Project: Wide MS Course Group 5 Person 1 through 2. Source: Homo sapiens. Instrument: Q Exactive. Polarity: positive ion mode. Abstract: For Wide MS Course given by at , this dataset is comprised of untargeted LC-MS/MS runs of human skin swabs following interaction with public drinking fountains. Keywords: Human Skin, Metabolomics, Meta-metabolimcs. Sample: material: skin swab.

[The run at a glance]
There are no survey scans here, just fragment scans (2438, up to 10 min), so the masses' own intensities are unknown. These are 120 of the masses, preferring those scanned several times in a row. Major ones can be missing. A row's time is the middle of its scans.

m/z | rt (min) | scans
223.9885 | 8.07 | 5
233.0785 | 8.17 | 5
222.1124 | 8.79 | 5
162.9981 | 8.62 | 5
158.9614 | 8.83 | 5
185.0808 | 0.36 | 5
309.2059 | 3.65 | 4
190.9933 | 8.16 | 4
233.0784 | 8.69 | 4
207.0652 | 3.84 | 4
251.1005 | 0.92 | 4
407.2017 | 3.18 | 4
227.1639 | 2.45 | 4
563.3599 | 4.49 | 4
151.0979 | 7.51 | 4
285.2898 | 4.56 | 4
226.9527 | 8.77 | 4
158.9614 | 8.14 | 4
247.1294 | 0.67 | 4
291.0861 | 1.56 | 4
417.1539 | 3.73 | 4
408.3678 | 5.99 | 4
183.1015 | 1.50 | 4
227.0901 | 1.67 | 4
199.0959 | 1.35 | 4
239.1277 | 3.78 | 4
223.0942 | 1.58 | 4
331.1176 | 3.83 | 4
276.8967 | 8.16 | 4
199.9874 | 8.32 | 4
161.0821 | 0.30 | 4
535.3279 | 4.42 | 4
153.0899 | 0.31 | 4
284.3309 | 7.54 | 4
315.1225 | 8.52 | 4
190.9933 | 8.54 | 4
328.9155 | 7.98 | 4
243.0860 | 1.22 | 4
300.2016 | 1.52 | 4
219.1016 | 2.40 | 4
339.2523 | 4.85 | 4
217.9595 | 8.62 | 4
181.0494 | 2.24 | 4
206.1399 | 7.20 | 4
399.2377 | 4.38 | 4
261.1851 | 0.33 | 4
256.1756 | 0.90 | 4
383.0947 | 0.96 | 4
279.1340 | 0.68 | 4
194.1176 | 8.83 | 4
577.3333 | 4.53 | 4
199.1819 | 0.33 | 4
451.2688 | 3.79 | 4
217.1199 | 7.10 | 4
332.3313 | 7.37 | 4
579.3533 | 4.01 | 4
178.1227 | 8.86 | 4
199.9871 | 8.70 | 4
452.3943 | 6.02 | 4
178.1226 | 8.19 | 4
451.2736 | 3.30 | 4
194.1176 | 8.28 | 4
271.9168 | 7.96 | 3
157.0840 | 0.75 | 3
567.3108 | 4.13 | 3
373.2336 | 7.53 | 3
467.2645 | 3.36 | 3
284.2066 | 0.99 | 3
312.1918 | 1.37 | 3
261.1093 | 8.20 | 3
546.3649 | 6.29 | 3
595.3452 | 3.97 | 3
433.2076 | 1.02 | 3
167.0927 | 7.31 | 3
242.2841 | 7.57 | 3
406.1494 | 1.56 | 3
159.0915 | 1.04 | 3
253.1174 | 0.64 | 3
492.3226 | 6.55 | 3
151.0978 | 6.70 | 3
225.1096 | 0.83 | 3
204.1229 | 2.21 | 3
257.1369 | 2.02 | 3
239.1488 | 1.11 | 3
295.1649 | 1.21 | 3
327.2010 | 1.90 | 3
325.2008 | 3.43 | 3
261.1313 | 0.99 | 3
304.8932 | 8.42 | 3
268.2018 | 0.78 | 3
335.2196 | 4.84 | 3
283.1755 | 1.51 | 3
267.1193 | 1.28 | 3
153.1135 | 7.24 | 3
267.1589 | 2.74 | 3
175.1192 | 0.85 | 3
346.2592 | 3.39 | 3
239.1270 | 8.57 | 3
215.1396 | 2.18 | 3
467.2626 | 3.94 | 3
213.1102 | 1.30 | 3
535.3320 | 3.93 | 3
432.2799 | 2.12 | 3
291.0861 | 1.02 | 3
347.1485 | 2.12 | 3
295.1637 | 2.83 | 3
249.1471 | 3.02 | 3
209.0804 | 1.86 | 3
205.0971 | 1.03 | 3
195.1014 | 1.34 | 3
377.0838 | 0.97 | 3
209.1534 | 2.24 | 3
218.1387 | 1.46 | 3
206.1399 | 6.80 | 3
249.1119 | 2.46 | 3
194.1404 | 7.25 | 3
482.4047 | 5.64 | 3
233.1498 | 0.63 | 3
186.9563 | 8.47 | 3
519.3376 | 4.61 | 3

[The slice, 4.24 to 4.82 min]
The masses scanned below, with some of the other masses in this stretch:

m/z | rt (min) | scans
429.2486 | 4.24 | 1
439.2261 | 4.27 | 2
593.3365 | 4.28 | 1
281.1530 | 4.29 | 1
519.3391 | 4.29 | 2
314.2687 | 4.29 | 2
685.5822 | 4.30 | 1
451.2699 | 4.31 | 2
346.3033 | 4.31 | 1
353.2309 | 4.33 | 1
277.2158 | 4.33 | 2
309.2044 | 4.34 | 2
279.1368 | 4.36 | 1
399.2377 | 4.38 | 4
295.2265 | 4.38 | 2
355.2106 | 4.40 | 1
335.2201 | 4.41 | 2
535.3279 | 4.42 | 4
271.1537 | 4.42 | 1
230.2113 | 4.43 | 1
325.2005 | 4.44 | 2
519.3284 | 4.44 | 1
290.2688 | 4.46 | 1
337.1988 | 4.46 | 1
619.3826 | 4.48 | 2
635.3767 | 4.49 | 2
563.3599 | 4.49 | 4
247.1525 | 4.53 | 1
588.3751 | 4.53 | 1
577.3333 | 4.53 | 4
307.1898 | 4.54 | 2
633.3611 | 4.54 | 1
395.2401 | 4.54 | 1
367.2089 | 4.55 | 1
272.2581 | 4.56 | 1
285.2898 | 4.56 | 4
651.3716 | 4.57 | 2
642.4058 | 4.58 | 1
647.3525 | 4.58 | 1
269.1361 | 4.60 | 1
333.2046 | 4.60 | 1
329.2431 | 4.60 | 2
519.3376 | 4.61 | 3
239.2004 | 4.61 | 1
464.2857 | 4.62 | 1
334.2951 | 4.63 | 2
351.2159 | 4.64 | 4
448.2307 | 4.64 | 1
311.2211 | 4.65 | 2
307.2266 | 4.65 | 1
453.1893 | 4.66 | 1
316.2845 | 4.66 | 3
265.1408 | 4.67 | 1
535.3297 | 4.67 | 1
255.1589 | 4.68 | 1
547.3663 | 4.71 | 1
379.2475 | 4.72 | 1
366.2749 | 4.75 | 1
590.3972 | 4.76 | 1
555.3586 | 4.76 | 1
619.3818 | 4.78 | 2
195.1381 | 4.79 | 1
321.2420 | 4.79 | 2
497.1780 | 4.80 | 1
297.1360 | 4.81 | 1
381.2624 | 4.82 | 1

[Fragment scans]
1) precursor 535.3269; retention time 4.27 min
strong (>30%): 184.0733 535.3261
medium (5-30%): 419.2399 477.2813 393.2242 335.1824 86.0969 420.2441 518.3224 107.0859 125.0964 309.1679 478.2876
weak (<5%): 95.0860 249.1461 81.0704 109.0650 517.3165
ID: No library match. No confident formula. Small ions: 125.0964 C8H13O+, 107.0859 C8H11+, 86.0969 C5H12N+.

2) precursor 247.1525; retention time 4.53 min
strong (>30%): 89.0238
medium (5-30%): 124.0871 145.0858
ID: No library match. Candidate ion formulas, none certain: C12H23O5+ 0.09. Small ions: 89.0238 C3H5O3+.

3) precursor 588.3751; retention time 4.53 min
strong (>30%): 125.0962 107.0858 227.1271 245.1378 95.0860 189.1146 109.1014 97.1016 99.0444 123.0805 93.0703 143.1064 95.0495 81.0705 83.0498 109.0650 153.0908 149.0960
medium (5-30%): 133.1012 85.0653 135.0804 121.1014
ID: Best ion formula, uncertain: C30H54NO10+. Confidence 0.81.
Annotated peaks: 245.1378 = C12H21O5+; 227.1271 = C12H19O4+; 189.1146 = C12H15NO+•; 153.0908 = C9H13O2+; 149.0960 = C10H13O+; 143.1064 = C8H15O2+; 135.0804 = C9H11O+; 133.1012 = C10H13+; 125.0962 = C8H13O+; 123.0805 = C8H11O+; 121.1014 = C9H13+; 109.1014 = C8H13+; 109.0650 = C7H9O+; 107.0858 = C8H11+; 99.0444 = C5H7O2+; 97.1016 = C7H13+; 95.0860 = C7H11+; 95.0495 = C6H7O+; 93.0703 = C7H9+; 85.0653 = C5H9O+; 83.0498 = C5H7O+; 81.0705 = C6H9+

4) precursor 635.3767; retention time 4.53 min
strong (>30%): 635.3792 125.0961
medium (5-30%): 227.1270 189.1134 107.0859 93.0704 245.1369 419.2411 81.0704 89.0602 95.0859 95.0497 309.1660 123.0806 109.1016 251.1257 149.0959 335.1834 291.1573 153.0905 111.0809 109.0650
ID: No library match. No confident formula. Small ions: 111.0809 C7H11O+, 109.1016 C8H13+, 109.0650 C7H9O+, 107.0859 C8H11+, 95.0859 C7H11+, 95.0497 C6H7O+, 93.0704 C7H9+, 89.0602 C4H9O2+, 81.0704 C6H9+.

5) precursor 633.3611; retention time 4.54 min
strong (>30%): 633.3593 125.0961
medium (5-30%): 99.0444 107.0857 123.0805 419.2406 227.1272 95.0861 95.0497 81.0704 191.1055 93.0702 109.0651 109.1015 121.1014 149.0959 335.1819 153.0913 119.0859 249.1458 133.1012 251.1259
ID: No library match. Candidate ion formulas, none certain: C33H54NaO10+ 0.18. Small ions: 133.1012 C10H13+, 121.1014 C9H13+, 119.0859 C9H11+, 109.1015 C8H13+, 109.0651 C7H9O+, 107.0857 C8H11+, 99.0444 C5H7O2+, 95.0861 C7H11+, 95.0497 C6H7O+, 93.0702 C7H9+, 81.0704 C6H9+.

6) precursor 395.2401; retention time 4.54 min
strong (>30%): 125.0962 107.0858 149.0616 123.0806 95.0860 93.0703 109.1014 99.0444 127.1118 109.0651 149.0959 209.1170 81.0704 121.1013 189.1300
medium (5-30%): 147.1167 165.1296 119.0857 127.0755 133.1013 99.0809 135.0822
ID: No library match. No confident formula. Small ions: 147.1167 C11H15+, 133.1013 C10H13+, 123.0806 C8H11O+, 121.1013 C9H13+, 119.0857 C9H11+, 109.1014 C8H13+, 109.0651 C7H9O+, 107.0858 C8H11+, 99.0809 C6H11O+, 99.0444 C5H7O2+, 95.0860 C7H11+, 93.0703 C7H9+, 81.0704 C6H9+.

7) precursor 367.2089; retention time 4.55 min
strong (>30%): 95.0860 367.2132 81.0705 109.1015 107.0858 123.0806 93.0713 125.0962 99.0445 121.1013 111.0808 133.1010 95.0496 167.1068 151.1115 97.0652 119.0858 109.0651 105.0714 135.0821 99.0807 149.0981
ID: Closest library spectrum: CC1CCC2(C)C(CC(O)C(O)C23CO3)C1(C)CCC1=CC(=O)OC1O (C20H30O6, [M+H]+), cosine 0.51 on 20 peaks; too weak to name it. No confident formula. Small ions: 133.1010 C10H13+, 121.1013 C9H13+, 119.0858 C9H11+, 111.0808 C7H11O+, 109.1015 C8H13+, 109.0651 C7H9O+, 107.0858 C8H11+, 99.0807 C6H11O+, 99.0445 C5H7O2+, 97.0652 C6H9O+, 95.0860 C7H11+, 95.0496 C6H7O+, 81.0705 C6H9+.

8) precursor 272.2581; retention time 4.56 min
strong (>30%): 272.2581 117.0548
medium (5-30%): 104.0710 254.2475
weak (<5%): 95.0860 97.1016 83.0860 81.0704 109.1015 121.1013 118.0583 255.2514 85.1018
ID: Ion formula C16H34NO2+; adduct and structure open.

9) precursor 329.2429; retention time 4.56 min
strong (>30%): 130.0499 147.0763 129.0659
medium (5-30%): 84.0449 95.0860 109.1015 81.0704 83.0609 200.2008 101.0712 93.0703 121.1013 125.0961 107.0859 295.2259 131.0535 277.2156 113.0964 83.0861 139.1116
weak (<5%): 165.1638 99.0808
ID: [M+H]+ of C17H32N2O4; probably 5-amino-2-(dodecanoylamino)-5-oxopentanoic acid, CCCCCCCCCCCC(=O)NC(CCC(N)=O)C(=O)O or a near isomer. Confidence 0.88.
Annotated peaks: 200.2008 = C12H26NO+; 165.1638 = C12H21+; 147.0763 = C5H11N2O3+; 139.1116 = C9H15O+; 130.0499 = C5H8NO3+; 129.0659 = C5H9N2O2+; 125.0961 = C8H13O+; 121.1013 = C9H13+; 113.0964 = C7H13O+; 109.1015 = C8H13+; 107.0859 = C8H11+; 101.0712 = C4H9N2O+; 99.0808 = C6H11O+; 95.0860 = C7H11+; 93.0703 = C7H9+; 84.0449 = C4H6NO+; 83.0861 = C6H11+; 83.0609 = C4H7N2+; 81.0704 = C6H9+

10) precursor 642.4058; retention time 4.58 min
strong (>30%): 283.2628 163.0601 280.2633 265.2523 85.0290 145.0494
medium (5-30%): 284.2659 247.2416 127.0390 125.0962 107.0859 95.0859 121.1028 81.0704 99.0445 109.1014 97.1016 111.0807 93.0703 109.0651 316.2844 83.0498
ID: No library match. No confident formula. Small ions: 111.0807 C7H11O+, 109.1014 C8H13+, 109.0651 C7H9O+, 107.0859 C8H11+, 99.0445 C5H7O2+, 97.1016 C7H13+, 95.0859 C7H11+, 93.0703 C7H9+, 85.0290 C4H5O2+, 83.0498 C5H7O+, 81.0704 C6H9+.

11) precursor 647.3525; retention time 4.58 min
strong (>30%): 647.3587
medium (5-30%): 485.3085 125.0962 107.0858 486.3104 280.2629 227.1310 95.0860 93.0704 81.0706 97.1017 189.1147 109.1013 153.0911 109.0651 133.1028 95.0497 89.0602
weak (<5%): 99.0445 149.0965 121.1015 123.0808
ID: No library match. No confident formula. Small ions: 149.0965 C10H13O+, 123.0808 C8H11O+, 121.1015 C9H13+, 109.1013 C8H13+, 109.0651 C7H9O+, 107.0858 C8H11+, 99.0445 C5H7O2+, 97.1017 C7H13+, 95.0860 C7H11+, 95.0497 C6H7O+, 93.0704 C7H9+, 89.0602 C4H9O2+, 81.0706 C6H9+.

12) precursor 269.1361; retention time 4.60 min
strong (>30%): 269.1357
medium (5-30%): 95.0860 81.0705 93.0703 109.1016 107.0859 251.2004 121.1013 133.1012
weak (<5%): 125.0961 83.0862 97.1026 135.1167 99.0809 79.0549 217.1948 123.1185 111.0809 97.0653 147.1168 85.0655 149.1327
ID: Best ion formula, uncertain: C12H22NaO5+. Confidence 0.56.
Annotated peaks: 269.1357 = precursor; 149.1327 = C11H17+; 147.1168 = C11H15+; 135.1167 = C10H15+; 133.1012 = C10H13+; 125.0961 = C8H13O+; 121.1013 = C9H13+; 111.0809 = C7H11O+; 109.1016 = C8H13+; 107.0859 = C8H11+; 99.0809 = C6H11O+; 97.0653 = C6H9O+; 95.0860 = C7H11+; 93.0703 = C7H9+; 85.0655 = C5H9O+; 83.0862 = C6H11+; 81.0705 = C6H9+; 79.0549 = C6H7+

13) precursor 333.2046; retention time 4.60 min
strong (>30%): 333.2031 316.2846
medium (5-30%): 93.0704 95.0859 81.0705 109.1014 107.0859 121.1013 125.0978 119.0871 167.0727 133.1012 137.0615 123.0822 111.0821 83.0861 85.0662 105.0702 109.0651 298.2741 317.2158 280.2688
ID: Ion formula C18H30NaO4+; adduct and structure open. This ion alone may not settle the call. Confidence 0.95.
Annotated peaks: 333.2031 = precursor; 133.1012 = C10H13+; 121.1013 = C9H13+; 109.1014 = C8H13+; 109.0651 = C7H9O+; 107.0859 = C8H11+; 105.0702 = C8H9+; 95.0859 = C7H11+; 93.0704 = C7H9+; 83.0861 = C6H11+; 81.0705 = C6H9+

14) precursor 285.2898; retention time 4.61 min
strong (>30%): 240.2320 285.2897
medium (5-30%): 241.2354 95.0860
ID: [M+H]+ of C17H36N2O; probably N-[3-(Dimethylamino)propyl]dodecanamide, CCCCCCCCCCCC(=O)NCCCN(C)C or a near isomer. Confidence 0.88.
Annotated peaks: 285.2897 = precursor; 240.2320 = C15H30NO+ (C2H7N lost); 95.0860 = C7H11+

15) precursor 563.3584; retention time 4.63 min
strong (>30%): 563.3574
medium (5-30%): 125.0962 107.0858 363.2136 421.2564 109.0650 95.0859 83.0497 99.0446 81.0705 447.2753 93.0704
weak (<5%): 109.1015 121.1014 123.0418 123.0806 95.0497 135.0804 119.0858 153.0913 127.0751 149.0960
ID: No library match. No confident formula. Small ions: 121.1014 C9H13+, 119.0858 C9H11+, 109.1015 C8H13+, 109.0650 C7H9O+, 107.0858 C8H11+, 99.0446 C5H7O2+, 95.0859 C7H11+, 95.0497 C6H7O+, 93.0704 C7H9+, 83.0497 C5H7O+, 81.0705 C6H9+.

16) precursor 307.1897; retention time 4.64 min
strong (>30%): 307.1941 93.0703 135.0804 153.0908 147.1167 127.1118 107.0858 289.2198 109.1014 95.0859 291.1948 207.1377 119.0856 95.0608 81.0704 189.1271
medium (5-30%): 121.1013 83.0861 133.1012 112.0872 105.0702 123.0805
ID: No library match. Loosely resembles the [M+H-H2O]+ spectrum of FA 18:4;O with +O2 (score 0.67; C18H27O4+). Candidate ion formulas, none certain: C18H27O4+ 0.55. If C18H27O4+: assigned ions: 207.1377 C13H19O2+, 189.1271 C13H17O+, 153.0908 C9H13O2+, 147.1167 C11H15+, 135.0804 C9H11O+, 133.1012 C10H13+, 127.1118 C8H15O+, 123.0805 C8H11O+, 121.1013 C9H13+, 119.0856 C9H11+, 109.1014 C8H13+, 107.0858 C8H11+, 105.0702 C8H9+, 95.0859 C7H11+, 93.0703 C7H9+, 83.0861 C6H11+, 81.0704 C6H9+.

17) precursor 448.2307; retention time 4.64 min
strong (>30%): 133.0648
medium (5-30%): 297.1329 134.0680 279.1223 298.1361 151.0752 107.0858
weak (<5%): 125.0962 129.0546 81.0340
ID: Likely formula C24H30O7 ([M+NH4]+, ion C24H34NO7+). A better scan would help confirm this. Confidence 0.74.
Annotated peaks: 297.1329 = C15H21O6+; 279.1223 = C15H19O5+; 151.0752 = C9H11O2+; 133.0648 = C9H9O+; 129.0546 = C6H9O3+; 125.0962 = C8H13O+; 107.0858 = C8H11+; 81.0340 = C5H5O+

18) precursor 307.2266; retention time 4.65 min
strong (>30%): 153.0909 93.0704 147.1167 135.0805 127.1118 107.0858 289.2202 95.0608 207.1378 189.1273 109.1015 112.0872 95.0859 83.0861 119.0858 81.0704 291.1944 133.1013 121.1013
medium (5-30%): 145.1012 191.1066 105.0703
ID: Likely formula C19H30O3 ([M+H]+, ion C19H31O3+). Confidence 0.79.
Annotated peaks: 291.1944 = C18H27O3+ (CH4 lost); 207.1378 = C13H19O2+; 191.1066 = C12H15O2+; 189.1273 = C13H17O+; 153.0909 = C9H13O2+; 147.1167 = C11H15+; 145.1012 = C11H13+; 135.0805 = C9H11O+; 133.1013 = C10H13+; 127.1118 = C8H15O+; 121.1013 = C9H13+; 119.0858 = C9H11+; 109.1015 = C8H13+; 107.0858 = C8H11+; 105.0703 = C8H9+; 95.0859 = C7H11+; 93.0704 = C7H9+; 83.0861 = C6H11+; 81.0704 = C6H9+

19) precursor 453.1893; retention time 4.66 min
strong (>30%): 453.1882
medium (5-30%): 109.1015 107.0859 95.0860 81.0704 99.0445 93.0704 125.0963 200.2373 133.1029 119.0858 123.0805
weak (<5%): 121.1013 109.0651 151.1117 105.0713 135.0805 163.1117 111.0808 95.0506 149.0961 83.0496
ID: Appears at about the same time as scan 17, and together they fit one molecule, C24H30O7, as [M+NH4]+ there and [M+Na]+ here. Going by this scan only: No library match. No confident formula. Small ions: 125.0963 C8H13O+, 121.1013 C9H13+, 119.0858 C9H11+, 111.0808 C7H11O+, 109.1015 C8H13+, 109.0651 C7H9O+, 107.0859 C8H11+, 99.0445 C5H7O2+, 95.0860 C7H11+, 93.0704 C7H9+, 83.0496 C5H7O+, 81.0704 C6H9+.

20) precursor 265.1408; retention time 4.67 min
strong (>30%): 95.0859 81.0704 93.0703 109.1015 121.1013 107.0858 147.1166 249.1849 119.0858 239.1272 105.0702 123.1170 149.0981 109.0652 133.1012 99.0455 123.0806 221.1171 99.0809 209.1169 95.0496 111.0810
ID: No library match. No confident formula. Small ions: 123.1170 C9H15+, 121.1013 C9H13+, 111.0810 C7H11O+, 109.1015 C8H13+, 109.0652 C7H9O+, 107.0858 C8H11+, 99.0809 C6H11O+, 95.0859 C7H11+, 95.0496 C6H7O+, 93.0703 C7H9+, 81.0704 C6H9+.

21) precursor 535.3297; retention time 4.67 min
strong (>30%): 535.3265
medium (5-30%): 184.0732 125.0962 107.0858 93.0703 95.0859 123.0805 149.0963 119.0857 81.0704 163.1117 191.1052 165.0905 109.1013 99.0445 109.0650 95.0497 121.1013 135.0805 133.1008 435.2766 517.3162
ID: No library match. No confident formula. Small ions: 149.0963 C10H13O+, 133.1008 C10H13+, 121.1013 C9H13+, 119.0857 C9H11+, 109.1013 C8H13+, 109.0650 C7H9O+, 107.0858 C8H11+, 99.0445 C5H7O2+, 95.0859 C7H11+, 95.0497 C6H7O+, 93.0703 C7H9+, 81.0704 C6H9+.

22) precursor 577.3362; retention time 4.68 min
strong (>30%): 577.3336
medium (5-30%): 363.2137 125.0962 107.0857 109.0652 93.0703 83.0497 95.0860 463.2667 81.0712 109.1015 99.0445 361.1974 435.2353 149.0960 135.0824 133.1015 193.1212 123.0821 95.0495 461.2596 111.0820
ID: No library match. No confident formula. Small ions: 133.1015 C10H13+, 109.1015 C8H13+, 109.0652 C7H9O+, 107.0857 C8H11+, 99.0445 C5H7O2+, 95.0860 C7H11+, 95.0495 C6H7O+, 93.0703 C7H9+, 83.0497 C5H7O+.

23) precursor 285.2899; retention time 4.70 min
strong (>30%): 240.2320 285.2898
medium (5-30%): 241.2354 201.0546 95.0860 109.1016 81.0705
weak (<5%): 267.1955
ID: [M+H]+ of C17H36N2O; probably N-[3-(Dimethylamino)propyl]dodecanamide, CCCCCCCCCCCC(=O)NCCCN(C)C or a near isomer. Confidence 0.77.
Annotated peaks: 285.2898 = precursor; 240.2320 = C15H30NO+ (C2H7N lost); 109.1016 = C8H13+; 95.0860 = C7H11+; 81.0705 = C6H9+

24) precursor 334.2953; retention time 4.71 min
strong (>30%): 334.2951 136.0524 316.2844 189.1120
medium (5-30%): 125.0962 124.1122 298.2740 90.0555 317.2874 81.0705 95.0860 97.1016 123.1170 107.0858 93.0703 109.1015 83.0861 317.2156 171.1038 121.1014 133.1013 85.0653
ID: Likely formula C18H39NO4 ([M+H]+, ion C18H40NO4+). Confidence 0.80.
Annotated peaks: 334.2951 = precursor; 316.2844 = C18H38NO3+ (H2O lost); 298.2740 = C18H36NO2+ (2 H2O lost); 133.1013 = C10H13+; 125.0962 = C8H13O+; 124.1122 = C8H14N+; 123.1170 = C9H15+; 121.1014 = C9H13+; 109.1015 = C8H13+; 107.0858 = C8H11+; 97.1016 = C7H13+; 95.0860 = C7H11+; 93.0703 = C7H9+; 90.0555 = C3H8NO2+; 85.0653 = C5H9O+; 83.0861 = C6H11+; 81.0705 = C6H9+

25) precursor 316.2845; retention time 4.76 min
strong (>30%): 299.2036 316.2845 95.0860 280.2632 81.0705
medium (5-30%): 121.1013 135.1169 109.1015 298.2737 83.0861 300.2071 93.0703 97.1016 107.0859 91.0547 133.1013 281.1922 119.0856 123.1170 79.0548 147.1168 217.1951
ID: Elutes with scan 24, and together they fit one molecule, C18H39NO4, as [M+H]+ there and [M+H-H2O]+ here. The ion is then C18H38NO3+.
Annotated peaks: 316.2845 = precursor; 298.2737 = C18H36NO2+ (H2O lost); 280.2632 = C18H34NO+ (2 H2O lost); 217.1951 = C16H25+; 147.1168 = C11H15+; 135.1169 = C10H15+; 133.1013 = C10H13+; 123.1170 = C9H15+; 121.1013 = C9H13+; 119.0856 = C9H11+; 109.1015 = C8H13+; 107.0859 = C8H11+; 97.1016 = C7H13+; 95.0860 = C7H11+; 93.0703 = C7H9+; 91.0547 = C7H7+; 83.0861 = C6H11+; 81.0705 = C6H9+; 79.0548 = C6H7+

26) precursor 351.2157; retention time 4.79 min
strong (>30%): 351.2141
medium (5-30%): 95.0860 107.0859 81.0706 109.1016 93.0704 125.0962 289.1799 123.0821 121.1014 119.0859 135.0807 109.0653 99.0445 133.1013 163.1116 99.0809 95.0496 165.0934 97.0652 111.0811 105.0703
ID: Best ion formula, uncertain: C18H32NaO5+. Confidence 0.58.
Annotated peaks: 351.2141 = precursor; 163.1116 = C11H15O+; 135.0807 = C9H11O+; 133.1013 = C10H13+; 125.0962 = C8H13O+; 121.1014 = C9H13+; 119.0859 = C9H11+; 111.0811 = C7H11O+; 109.1016 = C8H13+; 109.0653 = C7H9O+; 107.0859 = C8H11+; 105.0703 = C8H9+; 99.0809 = C6H11O+; 99.0445 = C5H7O2+; 97.0652 = C6H9O+; 95.0860 = C7H11+; 95.0496 = C6H7O+; 93.0704 = C7H9+; 81.0706 = C6H9+

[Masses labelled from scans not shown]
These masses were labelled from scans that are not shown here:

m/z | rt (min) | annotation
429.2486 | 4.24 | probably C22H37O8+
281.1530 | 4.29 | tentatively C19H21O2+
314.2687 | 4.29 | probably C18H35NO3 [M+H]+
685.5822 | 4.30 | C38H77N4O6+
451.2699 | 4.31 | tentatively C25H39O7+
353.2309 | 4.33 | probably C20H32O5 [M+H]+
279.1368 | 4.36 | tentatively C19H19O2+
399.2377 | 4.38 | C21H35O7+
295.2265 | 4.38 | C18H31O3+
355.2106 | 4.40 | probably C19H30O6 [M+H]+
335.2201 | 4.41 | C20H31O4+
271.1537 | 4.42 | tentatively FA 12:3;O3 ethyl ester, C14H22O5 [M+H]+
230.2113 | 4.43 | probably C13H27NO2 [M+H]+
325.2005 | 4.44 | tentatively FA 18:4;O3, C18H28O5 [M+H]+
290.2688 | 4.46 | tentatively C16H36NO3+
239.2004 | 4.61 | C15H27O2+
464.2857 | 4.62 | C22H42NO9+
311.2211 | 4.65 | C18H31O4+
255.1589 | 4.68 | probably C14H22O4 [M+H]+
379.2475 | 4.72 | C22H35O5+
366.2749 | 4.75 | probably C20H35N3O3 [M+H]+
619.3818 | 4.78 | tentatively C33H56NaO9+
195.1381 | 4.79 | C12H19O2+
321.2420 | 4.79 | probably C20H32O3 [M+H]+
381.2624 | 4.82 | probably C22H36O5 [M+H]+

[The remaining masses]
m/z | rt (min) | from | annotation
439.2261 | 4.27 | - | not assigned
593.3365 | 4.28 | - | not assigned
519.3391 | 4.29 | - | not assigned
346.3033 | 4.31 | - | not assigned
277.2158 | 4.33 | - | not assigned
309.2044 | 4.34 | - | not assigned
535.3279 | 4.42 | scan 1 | not assigned
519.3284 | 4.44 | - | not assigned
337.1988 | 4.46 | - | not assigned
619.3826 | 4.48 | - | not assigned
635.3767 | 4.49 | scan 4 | not assigned
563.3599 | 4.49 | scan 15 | not assigned
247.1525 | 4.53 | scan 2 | not assigned
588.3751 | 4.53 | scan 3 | tentatively C30H54NO10+
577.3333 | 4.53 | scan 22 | not assigned
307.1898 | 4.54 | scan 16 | not assigned
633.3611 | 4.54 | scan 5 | not assigned
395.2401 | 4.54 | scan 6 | not assigned
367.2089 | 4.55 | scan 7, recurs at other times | not assigned (perhaps background, or a peak's tail)
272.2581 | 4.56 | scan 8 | probably C16H34NO2+
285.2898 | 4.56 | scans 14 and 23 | likely N-[3-(Dimethylamino)propyl]dodecanamide or an isomer, C17H36N2O [M+H]+, usually a lab contaminant
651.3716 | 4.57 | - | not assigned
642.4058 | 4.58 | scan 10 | not assigned
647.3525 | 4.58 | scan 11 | not assigned
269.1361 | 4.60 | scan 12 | tentatively C12H22NaO5+
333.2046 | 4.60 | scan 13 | probably C18H30NaO4+
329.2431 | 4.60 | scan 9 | likely 5-amino-2-(dodecanoylamino)-5-oxopentanoic acid or an isomer, C17H32N2O4 [M+H]+
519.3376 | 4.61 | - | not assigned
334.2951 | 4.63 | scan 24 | probably C18H39NO4 [M+H]+
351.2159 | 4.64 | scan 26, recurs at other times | tentatively C18H32NaO5+ (perhaps background, or a peak's tail)
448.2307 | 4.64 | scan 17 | probably C24H30O7 [M+NH4]+
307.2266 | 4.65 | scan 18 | probably C19H30O3 [M+H]+
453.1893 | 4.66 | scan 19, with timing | probably [M+Na]+ of the molecule that gives 448.2307 (C24H30O7)
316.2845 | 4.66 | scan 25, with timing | probably [M+H-H2O]+ of the molecule that gives 334.2951 (C18H39NO4)
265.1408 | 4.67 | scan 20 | not assigned
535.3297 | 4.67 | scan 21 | not assigned
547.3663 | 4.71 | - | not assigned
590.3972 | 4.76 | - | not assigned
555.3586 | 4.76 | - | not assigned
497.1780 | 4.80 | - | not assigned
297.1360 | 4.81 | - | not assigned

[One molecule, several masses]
- At 4.63 min, 2 masses probably come from one molecule, C18H39NO4: 334.2951 [M+H]+ and 316.2845 [M+H-H2O]+.
- At 4.64 min, 2 masses probably come from one molecule, C24H30O7: 448.2307 [M+NH4]+ and 453.1893 [M+Na]+.